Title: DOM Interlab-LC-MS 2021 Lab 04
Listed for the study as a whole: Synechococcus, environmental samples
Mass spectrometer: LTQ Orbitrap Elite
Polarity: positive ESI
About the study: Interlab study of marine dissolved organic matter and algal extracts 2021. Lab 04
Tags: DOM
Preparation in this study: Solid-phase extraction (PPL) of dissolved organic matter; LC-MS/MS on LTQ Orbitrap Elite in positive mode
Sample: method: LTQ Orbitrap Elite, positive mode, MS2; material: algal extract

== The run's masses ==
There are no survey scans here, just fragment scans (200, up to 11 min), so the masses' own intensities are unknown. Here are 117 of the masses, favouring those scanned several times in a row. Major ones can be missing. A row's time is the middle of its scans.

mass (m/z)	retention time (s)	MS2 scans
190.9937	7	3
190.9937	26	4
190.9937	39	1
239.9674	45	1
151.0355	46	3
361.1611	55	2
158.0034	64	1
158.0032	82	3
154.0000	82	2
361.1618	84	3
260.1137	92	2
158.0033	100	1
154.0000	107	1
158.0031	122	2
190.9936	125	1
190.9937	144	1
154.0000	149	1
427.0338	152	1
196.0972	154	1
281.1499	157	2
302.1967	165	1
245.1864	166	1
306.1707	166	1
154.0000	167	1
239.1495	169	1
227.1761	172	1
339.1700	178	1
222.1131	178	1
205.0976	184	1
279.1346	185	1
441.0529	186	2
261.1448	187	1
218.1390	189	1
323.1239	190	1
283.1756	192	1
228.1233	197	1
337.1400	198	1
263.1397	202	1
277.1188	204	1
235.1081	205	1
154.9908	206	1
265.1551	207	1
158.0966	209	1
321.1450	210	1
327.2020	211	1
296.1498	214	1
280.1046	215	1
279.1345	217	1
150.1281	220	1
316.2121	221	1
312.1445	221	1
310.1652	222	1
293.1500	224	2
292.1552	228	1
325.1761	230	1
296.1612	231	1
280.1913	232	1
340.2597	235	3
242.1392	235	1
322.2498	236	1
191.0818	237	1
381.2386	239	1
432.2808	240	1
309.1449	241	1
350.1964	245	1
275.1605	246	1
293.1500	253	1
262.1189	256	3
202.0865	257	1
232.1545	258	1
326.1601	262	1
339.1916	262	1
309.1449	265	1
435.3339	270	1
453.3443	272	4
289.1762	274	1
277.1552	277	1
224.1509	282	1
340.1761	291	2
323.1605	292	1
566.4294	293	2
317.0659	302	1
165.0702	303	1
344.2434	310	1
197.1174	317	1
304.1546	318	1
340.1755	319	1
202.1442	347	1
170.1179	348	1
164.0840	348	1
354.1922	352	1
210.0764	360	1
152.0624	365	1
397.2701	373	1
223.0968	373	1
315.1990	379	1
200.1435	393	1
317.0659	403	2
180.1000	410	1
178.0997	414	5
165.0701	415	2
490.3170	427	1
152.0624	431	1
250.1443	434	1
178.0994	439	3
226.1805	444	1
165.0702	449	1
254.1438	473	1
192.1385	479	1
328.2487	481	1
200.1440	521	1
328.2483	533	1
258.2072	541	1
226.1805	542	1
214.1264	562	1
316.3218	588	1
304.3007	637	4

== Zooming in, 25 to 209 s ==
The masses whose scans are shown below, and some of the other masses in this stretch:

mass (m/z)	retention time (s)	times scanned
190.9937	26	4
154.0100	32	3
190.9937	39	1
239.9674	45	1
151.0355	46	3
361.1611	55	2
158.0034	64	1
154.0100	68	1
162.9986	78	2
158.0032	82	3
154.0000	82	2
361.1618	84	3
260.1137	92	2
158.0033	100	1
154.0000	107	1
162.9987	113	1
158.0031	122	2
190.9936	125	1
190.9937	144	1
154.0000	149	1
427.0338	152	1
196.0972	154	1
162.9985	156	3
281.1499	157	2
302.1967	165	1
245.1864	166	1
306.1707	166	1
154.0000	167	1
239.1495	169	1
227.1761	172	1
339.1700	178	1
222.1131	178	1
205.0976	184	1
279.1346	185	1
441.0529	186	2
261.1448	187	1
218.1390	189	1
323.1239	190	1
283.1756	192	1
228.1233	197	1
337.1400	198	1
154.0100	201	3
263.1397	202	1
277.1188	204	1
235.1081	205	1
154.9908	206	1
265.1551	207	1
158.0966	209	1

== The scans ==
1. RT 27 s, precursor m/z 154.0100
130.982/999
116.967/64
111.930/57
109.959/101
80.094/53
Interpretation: Reads as inorganic or metal-containing ion. Estimated probability 0.80.

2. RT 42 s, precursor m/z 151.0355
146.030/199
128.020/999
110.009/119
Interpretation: Probably not a sample metabolite as such: magnesium adduct ion, MgC5H7N2O2+. Estimated probability 0.56.

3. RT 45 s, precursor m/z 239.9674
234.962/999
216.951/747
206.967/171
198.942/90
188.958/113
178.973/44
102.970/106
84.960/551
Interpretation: Reads as inorganic or metal-containing ion. Estimated probability 0.80.

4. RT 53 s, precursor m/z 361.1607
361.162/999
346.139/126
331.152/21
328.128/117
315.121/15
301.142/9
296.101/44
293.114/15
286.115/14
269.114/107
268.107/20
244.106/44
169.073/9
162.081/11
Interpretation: Ion C15H25N2O8+, likely [M+H]+ of C15H24N2O8; structure open. Estimated probability 0.92.
Fragment ions:
- 361.162: precursor
- 346.139: C14H22N2O8+•
- 331.152: C14H23N2O7+
- 328.128: C14H20N2O7+•
- 296.101: C13H16N2O6+•
- 293.114: C14H17N2O5+
- 269.114: C12H17N2O5+
- 268.107: C12H16N2O5+•
- 244.106: C10H16N2O5+•

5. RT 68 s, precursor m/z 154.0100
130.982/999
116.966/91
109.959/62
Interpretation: Reads as inorganic or metal-containing ion. Estimated probability 0.80.

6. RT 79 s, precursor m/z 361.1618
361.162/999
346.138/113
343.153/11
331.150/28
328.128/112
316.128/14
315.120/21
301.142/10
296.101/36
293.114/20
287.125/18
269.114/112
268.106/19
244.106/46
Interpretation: Ion C15H25N2O8+, likely [M+H]+ of C15H24N2O8; structure open. Estimated probability 0.96.
Fragment ions:
- 361.162: precursor
- 346.138: C14H22N2O8+•
- 331.150: C14H23N2O7+
- 328.128: C14H20N2O7+•
- 316.128: C13H20N2O7+•
- 315.120: C13H19N2O7+
- 296.101: C13H16N2O6+•
- 293.114: C14H17N2O5+
- 287.125: C12H19N2O6+
- 269.114: C12H17N2O5+
- 268.106: C12H16N2O5+•
- 244.106: C10H16N2O5+•

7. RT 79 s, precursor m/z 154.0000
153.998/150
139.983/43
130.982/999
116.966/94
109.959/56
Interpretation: Reads as inorganic or metal-containing ion. Estimated probability 0.80.

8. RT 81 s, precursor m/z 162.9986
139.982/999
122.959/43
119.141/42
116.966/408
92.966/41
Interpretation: Reads as inorganic or metal-containing ion. Estimated probability 0.65.

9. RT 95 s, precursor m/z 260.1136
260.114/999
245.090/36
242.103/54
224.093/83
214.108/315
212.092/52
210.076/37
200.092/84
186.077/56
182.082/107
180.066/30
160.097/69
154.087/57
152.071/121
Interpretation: Ion C11H18NO6+, likely [M+H]+ of C11H17NO6; structure open. Estimated probability 0.96.
Fragment ions:
- 260.114: precursor
- 245.090: C10H15NO6+•
- 242.103: C11H16NO5+
- 224.093: C11H14NO4+
- 214.108: C10H16NO4+
- 212.092: C10H14NO4+
- 210.076: C10H12NO4+
- 200.092: C9H14NO4+
- 186.077: C8H12NO4+
- 182.082: C9H12NO3+
- 180.066: C9H10NO3+
- 160.097: C7H14NO3+
- 154.087: C8H12NO2+
- 152.071: C8H10NO2+

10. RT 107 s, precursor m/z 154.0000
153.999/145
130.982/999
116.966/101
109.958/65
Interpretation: Reads as inorganic or metal-containing ion. Estimated probability 0.80.

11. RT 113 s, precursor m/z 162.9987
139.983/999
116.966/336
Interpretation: Reads as inorganic or metal-containing ion. Estimated probability 0.65.

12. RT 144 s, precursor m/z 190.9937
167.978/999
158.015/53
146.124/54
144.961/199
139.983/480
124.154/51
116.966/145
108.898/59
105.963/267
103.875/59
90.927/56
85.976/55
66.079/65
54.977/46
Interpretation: Reads as inorganic or metal-containing ion. Estimated probability 0.80.

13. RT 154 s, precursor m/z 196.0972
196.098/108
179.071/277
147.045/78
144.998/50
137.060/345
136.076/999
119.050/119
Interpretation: Putatively Tyrosine methyl ester (C10H13NO3, [M+H]+): O(C)C(=O)C(N)Cc1ccc(O)cc1.
Fragment ions:
- 196.098: precursor
- 179.071: C10H11O3+
- 147.045: C9H7O2+
- 137.060: C8H9O2+
- 136.076: C8H10NO+ tyrosine immonium
- 119.050: C8H7O+

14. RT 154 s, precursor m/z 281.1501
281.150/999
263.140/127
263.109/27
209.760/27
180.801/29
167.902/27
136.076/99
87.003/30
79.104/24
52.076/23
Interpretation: Ion formula probably C14H21N2O4+. The call may need more than this one scan. Estimated probability 0.59.
Fragment ions:
- 281.150: precursor
- 263.140: C14H19N2O3+
- 136.076: C8H10NO+

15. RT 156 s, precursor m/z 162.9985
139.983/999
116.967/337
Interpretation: Reads as inorganic or metal-containing ion. Estimated probability 0.65.

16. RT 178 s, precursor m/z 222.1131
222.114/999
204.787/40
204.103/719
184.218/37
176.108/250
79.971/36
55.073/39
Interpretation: Ion C12H16NO3+, likely [M+H]+ of C12H15NO3; structure open. Estimated probability 0.83.
Fragment ions:
- 222.114: precursor
- 204.103: C12H14NO2+
- 176.108: C11H14NO+

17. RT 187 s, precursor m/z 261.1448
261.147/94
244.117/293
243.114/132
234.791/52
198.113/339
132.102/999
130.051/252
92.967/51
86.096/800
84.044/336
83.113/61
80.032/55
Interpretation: [M+H]+ of gamma-Glutamylleucine (C11H20N2O5); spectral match. CC(C)CC(NC(=O)CCC(N)C(=O)O)C(=O)O A positional isomer or stereoisomer could give the same spectrum.
Fragment ions:
- 261.147: precursor
- 198.113: C10H16NO3+
- 132.102: C6H14NO2+
- 130.051: C5H8NO3+
- 86.096: C5H12N+
- 84.044: C4H6NO+

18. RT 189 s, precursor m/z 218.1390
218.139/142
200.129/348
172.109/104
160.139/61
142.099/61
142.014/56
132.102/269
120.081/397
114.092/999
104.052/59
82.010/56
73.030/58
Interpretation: Composition C10H20NO4+; not identified further. Estimated probability 1.00.
Fragment ions:
- 218.139: precursor
- 200.129: C10H18NO3+
- 132.102: C6H14NO2+
- 120.081: C8H10N+
- 114.092: C6H12NO+

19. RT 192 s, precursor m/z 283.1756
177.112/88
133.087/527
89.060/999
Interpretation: [M+H]+ of C12H26O7, probably Hexaethylene glycol, OCCOCCOCCOCCOCCOCCO. Estimated probability 0.82.
Structure candidates for C12H26O7 [M+H]+, most likely first:
- 82% Hexaethylene glycol, OCCOCCOCCOCCOCCOCCO
- 18% something else
Fragment ions:
- 177.112: C8H17O4+ from *CCOCCOCCOCCO
- 133.087: C6H13O3+ from *CCOCCOCCO
- 89.060: C4H9O2+ from *CCOCCO

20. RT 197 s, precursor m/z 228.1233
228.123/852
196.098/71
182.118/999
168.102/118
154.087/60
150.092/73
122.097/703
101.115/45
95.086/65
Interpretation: Ion C11H18NO4+, likely [M+H]+ of C11H17NO4; structure open. Estimated probability 0.90.
Structure candidates for C11H17NO4 [M+H]+, most likely first:
- 15% C=C(C)C1CNC(C(=O)O)C1CC(=O)OC (in silico)
- 85% something else
Fragment ions:
- 228.123: precursor
- 182.118: C10H16NO2+
- 168.102: C9H14NO2+
- 154.087: C8H12NO2+
- 150.092: C9H12NO+
- 122.097: C8H12N+
- 95.086: C7H11+

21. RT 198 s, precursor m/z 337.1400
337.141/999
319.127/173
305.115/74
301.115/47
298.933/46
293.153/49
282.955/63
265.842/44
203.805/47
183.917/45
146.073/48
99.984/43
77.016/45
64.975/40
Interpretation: Ion formula probably C16H21N2O6+. The call may need more than this one scan.

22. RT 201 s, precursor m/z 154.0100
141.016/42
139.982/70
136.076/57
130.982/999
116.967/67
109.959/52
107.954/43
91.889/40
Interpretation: Reads as inorganic or metal-containing ion. Estimated probability 0.80.

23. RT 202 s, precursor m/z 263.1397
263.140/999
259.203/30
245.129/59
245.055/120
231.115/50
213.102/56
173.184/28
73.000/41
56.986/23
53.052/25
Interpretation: Ion formula probably C14H19N2O3+. The call may need more than this one scan.

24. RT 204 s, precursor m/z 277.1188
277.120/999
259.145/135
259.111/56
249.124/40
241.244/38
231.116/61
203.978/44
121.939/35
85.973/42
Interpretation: Ion formula probably C14H17N2O4+. The call may need more than this one scan.

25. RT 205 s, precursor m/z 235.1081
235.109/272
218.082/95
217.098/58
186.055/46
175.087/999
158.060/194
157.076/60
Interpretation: Ion C12H15N2O3+, likely [M+H]+ of C12H14N2O3; structure open. Estimated probability 0.92.
Structure candidates for C12H14N2O3 [M+H]+, most likely first:
- 15% COC(=O)C(N)CC1C(=O)Nc2ccccc21 (in silico)
- 5% COC(=O)CC1c2ccccc2NC(=O)C1N
- 5% COC(=O)C1CC2c3ccccc3NOC2N1
- 5% COC(=O)C1CC2(O)c3ccccc3NC2N1
- 70% something else
Fragment ions:
- 235.109: precursor
- 218.082: C12H12NO3+
- 217.098: C12H13N2O2+
- 186.055: C11H8NO2+
- 175.087: C10H11N2O+
- 158.060: C10H8NO+
- 157.076: C10H9N2+

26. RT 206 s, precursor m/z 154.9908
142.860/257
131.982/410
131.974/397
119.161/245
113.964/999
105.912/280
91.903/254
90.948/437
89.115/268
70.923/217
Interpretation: Reads as inorganic or metal-containing ion. Estimated probability 0.65.

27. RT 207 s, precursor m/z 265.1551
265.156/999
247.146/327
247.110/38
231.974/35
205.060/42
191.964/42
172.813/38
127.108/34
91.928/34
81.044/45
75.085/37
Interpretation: Ion formula probably C14H21N2O3+. Estimated probability 0.71.
Fragment ions:
- 265.156: precursor
- 247.146: C14H19N2O2+
- 81.044: C4H5N2+

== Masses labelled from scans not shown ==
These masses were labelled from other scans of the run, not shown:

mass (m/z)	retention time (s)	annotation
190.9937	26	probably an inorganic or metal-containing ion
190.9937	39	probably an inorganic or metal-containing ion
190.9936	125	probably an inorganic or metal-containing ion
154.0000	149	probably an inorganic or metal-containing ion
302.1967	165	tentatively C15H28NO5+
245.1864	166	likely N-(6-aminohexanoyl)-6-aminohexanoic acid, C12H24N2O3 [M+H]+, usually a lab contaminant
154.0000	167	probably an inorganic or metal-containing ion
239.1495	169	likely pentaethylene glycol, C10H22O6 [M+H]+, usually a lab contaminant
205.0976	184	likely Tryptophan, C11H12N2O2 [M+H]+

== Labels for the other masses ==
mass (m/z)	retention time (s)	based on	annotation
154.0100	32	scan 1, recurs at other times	probably an inorganic or metal-containing ion (perhaps background, or a peak's tail)
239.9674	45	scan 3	probably an inorganic or metal-containing ion
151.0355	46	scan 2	probably a magnesium adduct ion
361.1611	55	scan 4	probably C15H24N2O8 [M+H]+
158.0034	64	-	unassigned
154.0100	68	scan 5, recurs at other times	probably an inorganic or metal-containing ion (perhaps background, or a peak's tail)
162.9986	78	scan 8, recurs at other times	probably an inorganic or metal-containing ion (perhaps background, or a peak's tail)
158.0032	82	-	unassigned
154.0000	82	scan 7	probably an inorganic or metal-containing ion
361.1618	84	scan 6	probably C15H24N2O8 [M+H]+
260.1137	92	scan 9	probably C11H17NO6 [M+H]+
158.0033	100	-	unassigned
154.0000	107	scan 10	probably an inorganic or metal-containing ion
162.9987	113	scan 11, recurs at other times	probably an inorganic or metal-containing ion (perhaps background, or a peak's tail)
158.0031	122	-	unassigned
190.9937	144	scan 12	probably an inorganic or metal-containing ion
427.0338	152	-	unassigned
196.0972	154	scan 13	putatively Tyrosine methyl ester, C10H13NO3 [M+H]+
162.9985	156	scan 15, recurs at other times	probably an inorganic or metal-containing ion (perhaps background, or a peak's tail)
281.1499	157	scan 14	tentatively C14H21N2O4+
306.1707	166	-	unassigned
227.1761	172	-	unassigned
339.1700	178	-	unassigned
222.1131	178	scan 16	probably C12H15NO3 [M+H]+
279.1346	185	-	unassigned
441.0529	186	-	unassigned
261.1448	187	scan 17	putatively gamma-Glutamylleucine or an isomer, C11H20N2O5 [M+H]+
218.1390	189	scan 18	C10H20NO4+
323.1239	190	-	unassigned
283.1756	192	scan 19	likely Hexaethylene glycol, C12H26O7 [M+H]+, usually a lab contaminant
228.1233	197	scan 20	probably C11H17NO4 [M+H]+
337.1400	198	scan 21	tentatively C16H21N2O6+
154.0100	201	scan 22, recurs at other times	probably an inorganic or metal-containing ion (perhaps background, or a peak's tail)
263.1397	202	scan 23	tentatively C14H19N2O3+
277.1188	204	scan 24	tentatively C14H17N2O4+
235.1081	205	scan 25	probably C12H14N2O3 [M+H]+
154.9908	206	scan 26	probably an inorganic or metal-containing ion
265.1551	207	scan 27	tentatively C14H21N2O3+
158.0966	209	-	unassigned